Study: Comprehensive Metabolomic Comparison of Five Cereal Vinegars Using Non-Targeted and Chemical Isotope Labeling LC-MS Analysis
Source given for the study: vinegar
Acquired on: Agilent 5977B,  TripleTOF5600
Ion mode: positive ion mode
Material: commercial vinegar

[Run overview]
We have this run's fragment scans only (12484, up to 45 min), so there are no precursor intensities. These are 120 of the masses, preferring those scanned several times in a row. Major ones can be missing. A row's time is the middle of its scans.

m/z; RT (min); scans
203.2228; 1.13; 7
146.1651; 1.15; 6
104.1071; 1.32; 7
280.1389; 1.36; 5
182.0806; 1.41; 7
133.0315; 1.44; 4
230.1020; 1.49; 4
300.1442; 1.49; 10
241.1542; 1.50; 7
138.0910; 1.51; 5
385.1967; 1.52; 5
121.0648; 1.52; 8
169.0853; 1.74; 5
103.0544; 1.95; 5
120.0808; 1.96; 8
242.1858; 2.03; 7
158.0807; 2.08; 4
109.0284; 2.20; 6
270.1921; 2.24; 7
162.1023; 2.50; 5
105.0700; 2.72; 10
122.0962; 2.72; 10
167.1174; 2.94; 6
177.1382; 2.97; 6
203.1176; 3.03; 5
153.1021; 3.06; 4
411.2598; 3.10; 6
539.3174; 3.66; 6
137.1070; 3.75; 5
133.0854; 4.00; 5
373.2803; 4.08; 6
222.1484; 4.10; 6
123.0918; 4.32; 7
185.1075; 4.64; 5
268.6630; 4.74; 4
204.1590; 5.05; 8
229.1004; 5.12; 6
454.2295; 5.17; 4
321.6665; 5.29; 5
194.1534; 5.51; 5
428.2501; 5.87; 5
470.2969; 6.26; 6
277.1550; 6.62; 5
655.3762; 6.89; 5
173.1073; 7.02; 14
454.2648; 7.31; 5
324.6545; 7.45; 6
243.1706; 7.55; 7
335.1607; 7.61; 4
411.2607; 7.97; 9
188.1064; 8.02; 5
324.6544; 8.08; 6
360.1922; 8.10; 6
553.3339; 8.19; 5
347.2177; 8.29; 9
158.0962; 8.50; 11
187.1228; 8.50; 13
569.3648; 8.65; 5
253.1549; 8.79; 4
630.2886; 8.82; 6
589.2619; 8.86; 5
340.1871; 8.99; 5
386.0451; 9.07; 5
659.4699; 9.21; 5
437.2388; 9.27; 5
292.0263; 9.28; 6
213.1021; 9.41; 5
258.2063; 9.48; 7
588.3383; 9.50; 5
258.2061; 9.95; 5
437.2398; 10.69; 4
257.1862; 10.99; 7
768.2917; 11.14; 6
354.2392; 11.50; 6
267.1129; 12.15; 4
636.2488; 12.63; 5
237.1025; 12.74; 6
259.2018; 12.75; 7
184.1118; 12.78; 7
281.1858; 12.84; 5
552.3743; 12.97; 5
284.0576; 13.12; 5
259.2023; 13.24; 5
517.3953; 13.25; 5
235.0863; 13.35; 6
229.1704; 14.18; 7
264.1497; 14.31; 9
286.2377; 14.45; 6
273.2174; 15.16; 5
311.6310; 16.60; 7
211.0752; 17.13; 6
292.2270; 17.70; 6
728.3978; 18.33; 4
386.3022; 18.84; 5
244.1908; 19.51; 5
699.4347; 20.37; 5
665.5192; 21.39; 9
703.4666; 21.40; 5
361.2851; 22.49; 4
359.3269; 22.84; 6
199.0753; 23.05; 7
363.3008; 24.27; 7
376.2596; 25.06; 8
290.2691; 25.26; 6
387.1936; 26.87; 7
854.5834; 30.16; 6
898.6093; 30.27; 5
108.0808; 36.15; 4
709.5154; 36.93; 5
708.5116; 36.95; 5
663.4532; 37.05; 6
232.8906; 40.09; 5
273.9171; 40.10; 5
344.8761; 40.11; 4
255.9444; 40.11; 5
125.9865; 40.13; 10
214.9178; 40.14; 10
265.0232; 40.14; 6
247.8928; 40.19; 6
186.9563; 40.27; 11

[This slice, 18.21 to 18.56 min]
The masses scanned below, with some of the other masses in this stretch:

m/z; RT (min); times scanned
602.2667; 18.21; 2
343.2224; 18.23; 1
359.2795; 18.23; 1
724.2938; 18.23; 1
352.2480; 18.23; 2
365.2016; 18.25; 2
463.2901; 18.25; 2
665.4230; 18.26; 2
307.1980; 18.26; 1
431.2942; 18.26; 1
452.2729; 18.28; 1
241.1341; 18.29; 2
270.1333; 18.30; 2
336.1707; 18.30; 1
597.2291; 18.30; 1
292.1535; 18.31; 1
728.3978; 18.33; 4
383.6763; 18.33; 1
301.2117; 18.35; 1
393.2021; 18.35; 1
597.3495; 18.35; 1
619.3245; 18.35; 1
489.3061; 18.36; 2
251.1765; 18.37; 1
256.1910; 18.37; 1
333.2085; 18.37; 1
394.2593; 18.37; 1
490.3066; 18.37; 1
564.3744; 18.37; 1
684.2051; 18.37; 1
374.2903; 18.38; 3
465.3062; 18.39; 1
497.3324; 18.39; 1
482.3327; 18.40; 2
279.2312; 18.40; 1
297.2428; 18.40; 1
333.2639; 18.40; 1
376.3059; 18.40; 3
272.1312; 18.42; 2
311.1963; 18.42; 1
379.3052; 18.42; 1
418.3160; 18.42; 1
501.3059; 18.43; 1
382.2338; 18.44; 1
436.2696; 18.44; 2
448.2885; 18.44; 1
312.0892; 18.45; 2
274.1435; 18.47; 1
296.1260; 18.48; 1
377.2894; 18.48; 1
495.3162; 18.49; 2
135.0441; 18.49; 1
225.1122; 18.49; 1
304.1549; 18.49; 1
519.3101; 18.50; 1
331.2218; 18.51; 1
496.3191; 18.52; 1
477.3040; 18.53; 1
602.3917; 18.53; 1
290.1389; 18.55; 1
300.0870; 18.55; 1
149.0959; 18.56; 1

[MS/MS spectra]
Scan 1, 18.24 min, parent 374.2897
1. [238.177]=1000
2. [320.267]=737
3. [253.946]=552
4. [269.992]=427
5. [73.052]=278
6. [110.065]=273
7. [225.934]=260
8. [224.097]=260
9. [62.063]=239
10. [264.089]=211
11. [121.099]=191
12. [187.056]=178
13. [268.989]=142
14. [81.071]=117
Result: Ion formula probably C20H40NO5+. This spectrum alone may not be enough to confirm it. Some main peaks are unassigned, so the spectrum may be mixed.

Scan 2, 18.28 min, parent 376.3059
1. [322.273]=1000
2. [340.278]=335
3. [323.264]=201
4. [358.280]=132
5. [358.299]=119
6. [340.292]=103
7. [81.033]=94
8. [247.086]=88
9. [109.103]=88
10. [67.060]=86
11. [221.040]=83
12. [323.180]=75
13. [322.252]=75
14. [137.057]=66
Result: Ion formula probably C20H42NO5+. Confidence 0.69.
Peaks:
81.033 C5H5O+
322.273 C20H36NO2+ (loss of 3 H2O)
Possible structures for C20H41NO5 [M+H]+ (probability):
N-acetyl-3,5,11,18-tetrahydroxyoctadecyl-2-amine, CC(=O)NC(C)C(O)CC(O)CCCCCC(O)CCCCCCCO: 0.30
2-(14-aminotetradecyl)-6-(hydroxymethyl)oxane-3,4,5-triol, NCCCCCCCCCCCCCCC1OC(CO)C(O)C(O)C1O: 0.07
6-(hydroxymethyl)-3-(tetradecylamino)oxane-2,4,5-triol, CCCCCCCCCCCCCCNC1C(O)OC(CO)C(O)C1O: 0.04
3-(dodecylamino)-6-(2-hydroxypropan-2-yl)oxane-2,4,5-triol, CCCCCCCCCCCCNC1C(O)OC(C(C)(C)O)C(O)C1O: 0.03
not listed: 0.56

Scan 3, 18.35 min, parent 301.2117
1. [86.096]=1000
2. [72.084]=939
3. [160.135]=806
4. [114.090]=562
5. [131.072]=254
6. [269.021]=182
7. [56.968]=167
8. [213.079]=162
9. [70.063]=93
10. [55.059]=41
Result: Ion formula probably C15H29N2O4+. A better scan would help confirm this.

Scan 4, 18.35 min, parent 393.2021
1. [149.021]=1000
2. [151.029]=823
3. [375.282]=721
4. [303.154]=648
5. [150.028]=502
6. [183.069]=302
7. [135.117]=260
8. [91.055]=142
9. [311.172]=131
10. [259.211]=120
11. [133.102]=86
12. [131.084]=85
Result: Fragments with one fitting formula: 135.117 C10H15+, 133.102 C10H13+, 91.055 C7H7+. No confident formula. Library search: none.

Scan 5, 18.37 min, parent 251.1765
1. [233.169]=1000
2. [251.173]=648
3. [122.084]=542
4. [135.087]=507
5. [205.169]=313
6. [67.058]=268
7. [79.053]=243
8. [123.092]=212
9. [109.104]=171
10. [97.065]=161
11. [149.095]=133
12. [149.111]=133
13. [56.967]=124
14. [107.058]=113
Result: Fragments with one fitting formula: 123.092 C7H11N2+. No confident formula. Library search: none.

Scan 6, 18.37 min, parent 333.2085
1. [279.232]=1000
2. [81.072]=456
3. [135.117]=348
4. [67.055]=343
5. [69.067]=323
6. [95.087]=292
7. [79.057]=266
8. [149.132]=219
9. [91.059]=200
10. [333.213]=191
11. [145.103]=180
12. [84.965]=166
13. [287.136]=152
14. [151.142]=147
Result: Ion formula probably C20H29O4+. A better scan would help confirm this. Some main peaks are unassigned, so the spectrum may be mixed.

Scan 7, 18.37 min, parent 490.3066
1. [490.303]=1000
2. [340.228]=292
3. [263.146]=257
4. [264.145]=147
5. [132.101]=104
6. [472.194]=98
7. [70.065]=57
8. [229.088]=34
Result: Ion formula probably C26H41N4O5+. What was isolated is the M+1 isotope of that ion. Confidence 0.59.

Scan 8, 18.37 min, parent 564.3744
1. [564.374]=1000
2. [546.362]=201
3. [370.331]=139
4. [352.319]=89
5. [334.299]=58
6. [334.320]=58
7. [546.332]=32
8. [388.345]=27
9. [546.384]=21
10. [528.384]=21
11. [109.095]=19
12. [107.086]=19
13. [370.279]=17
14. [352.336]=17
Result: Ion formula probably C28H54NO10+. Confidence 0.68.
Peaks:
107.086 C8H11+
352.319 C22H42NO2+
370.331 C22H44NO3+
388.345 C22H46NO4+
546.362 C28H52NO9+ (loss of H2O)
564.374 precursor
Possible structures for C28H53NO10 [M+H]+ (probability):
CCCCC(C)C(O)C(CC(C)CC(O)CCCCC(O)CC(O)C(C)N)OC(=O)CC(CC(=O)O)C(=O)O: 0.14
CCCCC(C)C(O)C(CC(C)CC(O)CCCCCC(O)C(O)C(C)N)OC(=O)CC(CC(=O)O)C(=O)O: 0.11
CCCCC(C)C(OC(=O)CC(CC(=O)O)C(=O)O)C(O)CC(C)CC(O)CCCCC(O)CC(O)C(C)N: 0.06
not listed: 0.69

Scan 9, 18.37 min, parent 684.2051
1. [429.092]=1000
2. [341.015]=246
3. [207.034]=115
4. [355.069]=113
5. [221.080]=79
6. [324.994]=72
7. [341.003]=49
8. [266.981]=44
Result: Reads as siloxane background ion. Confidence 0.95.

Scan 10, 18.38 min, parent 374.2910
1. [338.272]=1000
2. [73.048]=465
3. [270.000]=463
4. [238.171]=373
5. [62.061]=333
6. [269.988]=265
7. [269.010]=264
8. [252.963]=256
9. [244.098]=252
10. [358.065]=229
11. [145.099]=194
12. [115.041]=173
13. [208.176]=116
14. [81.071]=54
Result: Ion formula probably C20H40NO5+. Another ion of the same compound would help confirm this.

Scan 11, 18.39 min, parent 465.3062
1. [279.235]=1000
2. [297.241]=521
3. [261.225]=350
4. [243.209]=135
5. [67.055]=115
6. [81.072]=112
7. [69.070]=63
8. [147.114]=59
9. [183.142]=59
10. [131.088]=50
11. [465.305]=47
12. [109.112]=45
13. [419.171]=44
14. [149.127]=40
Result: C23H45O9+; most likely C23H44O9 as [M+H]+. No structure assigned.

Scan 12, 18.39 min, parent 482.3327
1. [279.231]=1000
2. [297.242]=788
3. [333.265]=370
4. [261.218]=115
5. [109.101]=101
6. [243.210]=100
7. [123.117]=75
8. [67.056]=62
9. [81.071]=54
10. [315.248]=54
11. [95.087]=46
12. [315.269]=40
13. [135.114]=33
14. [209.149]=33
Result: Elutes with scan 11, and together they fit one molecule, C23H44O9, as [M+H]+ there and [M+NH4]+ here. The ion is then C23H48NO9+.

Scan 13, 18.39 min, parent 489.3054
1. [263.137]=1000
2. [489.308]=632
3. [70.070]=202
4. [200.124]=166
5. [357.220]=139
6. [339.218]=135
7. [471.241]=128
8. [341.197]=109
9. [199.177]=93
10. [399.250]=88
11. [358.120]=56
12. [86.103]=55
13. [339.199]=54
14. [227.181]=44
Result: C26H41N4O5+; most likely C26H40N4O5 as [M+H]+. No structure assigned. Confidence 0.92. Likely class: Polypeptides. A better scan would help confirm this.
Peaks:
263.137 C14H19N2O3+
341.197 C19H25N4O2+
489.308 precursor
Possible structures for C26H40N4O5 [M+H]+ (probability):
CCC(C)C(NC(=O)C(N)CC(C)C)C(=O)N1CCCC1C(=O)NC(Cc1ccccc1)C(=O)O (in silico): 0.07
CC(C)CC(N)C(=O)NC(CC(C)C)C(=O)N1CCCC1C(=O)NC(Cc1ccccc1)C(=O)O (in silico): 0.04
CCC(C)C(N)C(=O)NC(C(=O)N1CCCC1C(=O)NC(Cc1ccccc1)C(=O)O)C(C)CC (in silico): 0.04
not listed: 0.85

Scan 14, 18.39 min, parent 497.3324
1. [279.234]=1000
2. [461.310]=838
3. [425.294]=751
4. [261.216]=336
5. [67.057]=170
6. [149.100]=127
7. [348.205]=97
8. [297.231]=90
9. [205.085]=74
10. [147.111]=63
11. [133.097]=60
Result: Mass differences fit 2 H2O to 461.310. Fragments with one fitting formula: 133.097 C5H13N2O2+. No confident formula. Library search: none.

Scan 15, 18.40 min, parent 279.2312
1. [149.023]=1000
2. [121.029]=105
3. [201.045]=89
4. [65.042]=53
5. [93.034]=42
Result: Ion formula probably C18H31O2+. This spectrum alone may not be enough to confirm it. Some main peaks are unassigned, so the spectrum may be mixed.

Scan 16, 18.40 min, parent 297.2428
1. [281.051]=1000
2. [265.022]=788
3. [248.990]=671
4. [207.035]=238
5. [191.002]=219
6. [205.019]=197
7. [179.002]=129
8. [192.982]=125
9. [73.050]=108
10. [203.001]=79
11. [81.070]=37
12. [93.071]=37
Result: Reads as siloxane background ion. Confidence 0.95.

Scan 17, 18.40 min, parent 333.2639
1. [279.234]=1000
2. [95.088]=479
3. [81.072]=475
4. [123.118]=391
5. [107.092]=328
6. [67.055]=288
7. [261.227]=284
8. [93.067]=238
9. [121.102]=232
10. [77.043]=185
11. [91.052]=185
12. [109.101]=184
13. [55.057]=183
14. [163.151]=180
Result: C18H37O5+; most likely C18H36O5 as [M+H]+. No structure assigned.

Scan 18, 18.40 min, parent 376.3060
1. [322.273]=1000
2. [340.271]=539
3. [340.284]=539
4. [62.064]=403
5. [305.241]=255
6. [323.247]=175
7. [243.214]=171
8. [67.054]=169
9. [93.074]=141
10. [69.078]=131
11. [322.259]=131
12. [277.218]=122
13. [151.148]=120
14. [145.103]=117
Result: Ion formula probably C20H42NO5+.

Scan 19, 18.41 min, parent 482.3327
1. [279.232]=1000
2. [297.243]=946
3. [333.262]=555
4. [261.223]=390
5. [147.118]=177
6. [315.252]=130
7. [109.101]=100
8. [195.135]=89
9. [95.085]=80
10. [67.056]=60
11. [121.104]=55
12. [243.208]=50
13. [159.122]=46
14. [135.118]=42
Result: Appears at about the same time as scan 11, and the two masses fit one molecule, C23H44O9, as [M+H]+ there and [M+NH4]+ here. That would make the ion C23H48NO9+.

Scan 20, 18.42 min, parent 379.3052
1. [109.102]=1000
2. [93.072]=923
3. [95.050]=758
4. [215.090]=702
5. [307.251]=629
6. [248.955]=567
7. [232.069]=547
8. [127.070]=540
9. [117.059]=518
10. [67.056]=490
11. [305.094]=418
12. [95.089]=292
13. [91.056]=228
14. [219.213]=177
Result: Fragments with one fitting formula: 109.102 C8H13+, 95.050 C6H7O+. No confident formula. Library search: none.

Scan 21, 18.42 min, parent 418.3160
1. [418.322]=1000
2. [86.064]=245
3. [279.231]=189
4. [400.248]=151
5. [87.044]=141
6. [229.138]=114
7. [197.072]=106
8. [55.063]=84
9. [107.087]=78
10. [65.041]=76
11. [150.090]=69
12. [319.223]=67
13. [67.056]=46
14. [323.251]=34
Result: Fragments with one fitting formula: 107.087 C8H11+, 87.044 C4H7O2+. No confident formula. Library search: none.

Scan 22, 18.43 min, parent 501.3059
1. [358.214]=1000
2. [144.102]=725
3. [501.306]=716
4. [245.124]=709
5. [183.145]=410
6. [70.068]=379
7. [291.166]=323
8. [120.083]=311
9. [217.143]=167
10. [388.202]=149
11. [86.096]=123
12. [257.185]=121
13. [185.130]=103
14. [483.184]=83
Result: C27H41N4O5+; most likely C27H40N4O5 as [M+H]+. No structure assigned. Confidence 0.88.
Peaks:
86.096 C5H12N+
144.102 C7H14NO2+
245.124 C9H17N4O4+
257.185 C13H25N2O3+
291.166 C11H23N4O5+
358.214 C20H28N3O3+
388.202 C24H26N3O2+
501.306 precursor

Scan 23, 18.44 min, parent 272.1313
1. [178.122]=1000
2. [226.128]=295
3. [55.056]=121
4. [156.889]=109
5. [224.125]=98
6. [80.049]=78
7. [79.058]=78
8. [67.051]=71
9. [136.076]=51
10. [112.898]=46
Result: Fragments with one fitting formula: 80.049 C5H6N+. Ranked ion formulas (unconfirmed): C13H22NO3S+ 0.26. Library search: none.

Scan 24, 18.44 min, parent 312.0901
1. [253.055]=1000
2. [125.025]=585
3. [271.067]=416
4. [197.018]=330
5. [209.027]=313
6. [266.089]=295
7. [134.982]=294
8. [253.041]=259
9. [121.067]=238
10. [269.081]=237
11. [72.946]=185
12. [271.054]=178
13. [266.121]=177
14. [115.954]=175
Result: No confident formula. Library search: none.

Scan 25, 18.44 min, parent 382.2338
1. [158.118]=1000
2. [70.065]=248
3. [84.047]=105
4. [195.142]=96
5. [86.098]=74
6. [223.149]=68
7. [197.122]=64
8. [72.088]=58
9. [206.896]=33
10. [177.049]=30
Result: Fragments with one fitting formula: 86.098 C5H12N+, 70.065 C4H8N+. Commonly read as 70.065 (proline immonium), though other structures fit. No confident formula. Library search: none.

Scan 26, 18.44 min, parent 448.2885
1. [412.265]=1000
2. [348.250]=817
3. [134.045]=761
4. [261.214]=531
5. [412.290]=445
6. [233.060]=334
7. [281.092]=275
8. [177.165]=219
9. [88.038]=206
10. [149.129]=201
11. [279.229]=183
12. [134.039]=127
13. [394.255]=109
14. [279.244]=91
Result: Mass differences fit 3 H2O to 394.255. Fragments with one fitting formula: 88.038 C3H6NO2+. No confident formula. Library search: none.

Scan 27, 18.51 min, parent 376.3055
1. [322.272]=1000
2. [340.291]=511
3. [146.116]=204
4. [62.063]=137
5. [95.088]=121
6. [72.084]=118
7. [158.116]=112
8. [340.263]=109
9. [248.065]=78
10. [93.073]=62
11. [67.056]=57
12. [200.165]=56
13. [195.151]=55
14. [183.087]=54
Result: Ion formula probably C20H42NO5+. A better scan would help confirm this.

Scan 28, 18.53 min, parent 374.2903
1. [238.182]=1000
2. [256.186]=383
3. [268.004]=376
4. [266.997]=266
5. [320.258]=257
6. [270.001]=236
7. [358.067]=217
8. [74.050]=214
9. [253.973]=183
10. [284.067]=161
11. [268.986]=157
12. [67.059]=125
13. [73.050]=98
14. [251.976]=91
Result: Ion formula probably C20H40NO5+. Another ion of the same compound would help confirm this. Some main peaks are unassigned, so the spectrum may be mixed.

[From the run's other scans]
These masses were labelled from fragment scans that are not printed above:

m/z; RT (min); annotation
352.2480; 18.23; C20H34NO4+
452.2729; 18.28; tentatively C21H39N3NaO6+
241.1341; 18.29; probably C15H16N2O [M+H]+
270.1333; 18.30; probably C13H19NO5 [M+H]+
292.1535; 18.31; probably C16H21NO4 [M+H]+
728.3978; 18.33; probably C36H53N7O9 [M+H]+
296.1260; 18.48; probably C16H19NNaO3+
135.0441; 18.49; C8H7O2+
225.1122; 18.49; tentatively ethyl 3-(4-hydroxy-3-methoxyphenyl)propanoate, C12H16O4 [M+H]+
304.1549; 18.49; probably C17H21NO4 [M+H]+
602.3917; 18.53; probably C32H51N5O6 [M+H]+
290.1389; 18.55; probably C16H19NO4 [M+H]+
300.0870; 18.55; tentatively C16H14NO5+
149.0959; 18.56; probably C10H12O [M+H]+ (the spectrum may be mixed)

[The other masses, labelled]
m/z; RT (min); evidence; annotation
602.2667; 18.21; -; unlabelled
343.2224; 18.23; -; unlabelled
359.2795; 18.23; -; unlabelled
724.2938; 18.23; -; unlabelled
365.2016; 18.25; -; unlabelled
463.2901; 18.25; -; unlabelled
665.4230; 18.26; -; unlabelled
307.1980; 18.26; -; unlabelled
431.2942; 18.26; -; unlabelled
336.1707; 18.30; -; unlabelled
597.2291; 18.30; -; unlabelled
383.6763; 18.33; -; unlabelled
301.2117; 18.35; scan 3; tentatively C15H29N2O4+
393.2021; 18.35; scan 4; unlabelled
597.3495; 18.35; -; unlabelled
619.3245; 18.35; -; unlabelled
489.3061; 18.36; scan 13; probably C26H40N4O5 [M+H]+
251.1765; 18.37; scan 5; unlabelled
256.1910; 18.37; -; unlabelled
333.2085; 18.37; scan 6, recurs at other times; tentatively C20H29O4+ (the spectrum may be mixed) (perhaps background, or a peak's tail)
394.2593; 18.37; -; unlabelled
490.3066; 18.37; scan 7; perhaps an isotope peak of C26H41N4O5+
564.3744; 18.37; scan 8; tentatively C28H54NO10+
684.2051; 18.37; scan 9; probably a siloxane background ion
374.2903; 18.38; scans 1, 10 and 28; tentatively C20H40NO5+ (the spectrum may be mixed)
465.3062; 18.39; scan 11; probably C23H44O9 [M+H]+
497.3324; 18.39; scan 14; unlabelled
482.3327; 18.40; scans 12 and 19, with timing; probably [M+NH4]+ of the molecule that gives 465.3062 (C23H44O9)
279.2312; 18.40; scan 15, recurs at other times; tentatively C18H31O2+ (the spectrum may be mixed) (perhaps background, or a peak's tail)
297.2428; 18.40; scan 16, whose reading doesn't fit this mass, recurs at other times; unlabelled (perhaps background, or a peak's tail)
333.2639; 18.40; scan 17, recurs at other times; probably C18H36O5 [M+H]+ (perhaps background, or a peak's tail)
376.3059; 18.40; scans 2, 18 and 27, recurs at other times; tentatively C20H42NO5+ (perhaps background, or a peak's tail)
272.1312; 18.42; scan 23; unlabelled
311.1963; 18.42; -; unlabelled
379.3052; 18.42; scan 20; unlabelled
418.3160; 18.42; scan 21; unlabelled
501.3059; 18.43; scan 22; probably C27H40N4O5 [M+H]+
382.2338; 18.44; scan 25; unlabelled
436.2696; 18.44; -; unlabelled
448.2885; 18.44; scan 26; unlabelled
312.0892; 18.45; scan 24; unlabelled
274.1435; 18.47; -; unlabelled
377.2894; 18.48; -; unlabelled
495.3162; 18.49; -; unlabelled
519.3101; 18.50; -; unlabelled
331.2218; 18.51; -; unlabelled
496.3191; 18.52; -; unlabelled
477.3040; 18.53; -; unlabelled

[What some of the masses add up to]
- At 18.39 min, 2 masses probably come from one molecule, C23H44O9: 465.3062 [M+H]+ and 482.3327 [M+NH4]+.